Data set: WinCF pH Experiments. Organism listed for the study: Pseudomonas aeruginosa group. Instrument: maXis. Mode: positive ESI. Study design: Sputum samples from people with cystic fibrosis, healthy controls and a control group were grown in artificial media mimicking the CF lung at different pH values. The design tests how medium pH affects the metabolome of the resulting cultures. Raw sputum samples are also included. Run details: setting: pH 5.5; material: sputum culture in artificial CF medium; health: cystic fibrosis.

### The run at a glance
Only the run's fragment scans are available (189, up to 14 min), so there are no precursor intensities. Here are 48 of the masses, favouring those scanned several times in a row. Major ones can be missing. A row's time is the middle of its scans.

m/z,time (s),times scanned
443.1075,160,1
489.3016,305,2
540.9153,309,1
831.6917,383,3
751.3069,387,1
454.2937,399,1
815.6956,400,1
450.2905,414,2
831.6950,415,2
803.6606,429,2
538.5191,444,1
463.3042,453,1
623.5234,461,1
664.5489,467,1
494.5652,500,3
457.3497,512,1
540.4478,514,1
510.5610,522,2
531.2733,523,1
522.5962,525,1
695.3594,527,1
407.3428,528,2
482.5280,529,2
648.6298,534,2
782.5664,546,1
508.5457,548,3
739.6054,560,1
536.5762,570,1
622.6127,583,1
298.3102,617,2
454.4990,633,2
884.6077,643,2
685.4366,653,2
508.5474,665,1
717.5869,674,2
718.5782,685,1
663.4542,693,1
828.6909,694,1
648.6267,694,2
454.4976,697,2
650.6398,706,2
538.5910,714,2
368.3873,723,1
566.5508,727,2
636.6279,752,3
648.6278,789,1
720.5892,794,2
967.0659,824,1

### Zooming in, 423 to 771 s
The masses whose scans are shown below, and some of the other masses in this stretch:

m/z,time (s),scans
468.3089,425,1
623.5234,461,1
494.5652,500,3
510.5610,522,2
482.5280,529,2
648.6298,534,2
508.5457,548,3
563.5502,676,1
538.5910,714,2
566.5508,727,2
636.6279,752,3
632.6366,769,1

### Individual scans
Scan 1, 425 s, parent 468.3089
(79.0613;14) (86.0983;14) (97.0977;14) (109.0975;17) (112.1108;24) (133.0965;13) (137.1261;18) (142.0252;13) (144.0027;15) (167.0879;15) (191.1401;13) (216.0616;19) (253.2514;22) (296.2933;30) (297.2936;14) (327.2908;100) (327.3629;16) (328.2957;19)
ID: Lipid: LPE 17:0 (C22H46NO7P, [M+H]+). The spectrum gives chain length, not branching or attachment site.
Peak formulas, by exact mass:
- 327.2908 C20H39O3+
- 296.2933 C19H38NO+
- 253.2514 C17H33O+
- 216.0616 C5H15NO6P+
- 142.0252 C2H9NO4P+

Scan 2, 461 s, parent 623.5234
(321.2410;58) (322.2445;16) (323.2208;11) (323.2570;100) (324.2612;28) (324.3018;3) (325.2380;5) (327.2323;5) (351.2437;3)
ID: The ion is C36H72NaO6+. (p = 0.94).
Peak formulas, by exact mass:
- 325.2380 C19H33O4+

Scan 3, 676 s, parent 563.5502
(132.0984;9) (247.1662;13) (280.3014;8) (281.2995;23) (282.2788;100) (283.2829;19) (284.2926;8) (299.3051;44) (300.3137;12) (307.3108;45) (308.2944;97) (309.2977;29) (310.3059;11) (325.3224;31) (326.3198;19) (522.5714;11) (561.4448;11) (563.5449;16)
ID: The ion is C36H71N2O2+. (p = 0.97). Class: Fatty Acyls.
Peak formulas, by exact mass:
- 563.5449 precursor
- 325.3224 C20H41N2O+
- 308.2944 C20H38NO+
- 307.3108 C20H39N2+
- 299.3051 C18H39N2O+
- 284.2926 C18H38NO+
- 282.2788 C18H36NO+
- 280.3014 C19H38N+

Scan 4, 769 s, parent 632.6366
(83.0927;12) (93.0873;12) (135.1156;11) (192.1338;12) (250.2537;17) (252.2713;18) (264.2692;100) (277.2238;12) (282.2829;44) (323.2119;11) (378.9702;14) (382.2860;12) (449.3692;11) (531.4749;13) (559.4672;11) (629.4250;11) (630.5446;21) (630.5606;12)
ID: Cer 18:1;O2/24:0, C42H83NO3, [M+H-H2O]+; ceramide by its class-specific fragments.
Peak formulas, by exact mass:
- 264.2692 C18H34N+
- 250.2537 C17H32N+

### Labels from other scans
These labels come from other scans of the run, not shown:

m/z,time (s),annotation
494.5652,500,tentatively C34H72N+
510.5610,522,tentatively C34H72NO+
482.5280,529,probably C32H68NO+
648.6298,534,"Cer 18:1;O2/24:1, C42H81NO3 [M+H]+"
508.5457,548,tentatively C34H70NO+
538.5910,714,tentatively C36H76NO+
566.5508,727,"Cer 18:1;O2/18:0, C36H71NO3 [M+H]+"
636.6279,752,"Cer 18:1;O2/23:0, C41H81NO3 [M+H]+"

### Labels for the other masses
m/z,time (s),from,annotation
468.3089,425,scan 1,"LPE 17:0, C22H46NO7P [M+H]+"
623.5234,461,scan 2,C36H72NaO6+
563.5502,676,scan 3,C36H71N2O2+
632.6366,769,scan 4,"Cer 18:1;O2/24:0, C42H83NO3 [M+H-H2O]+"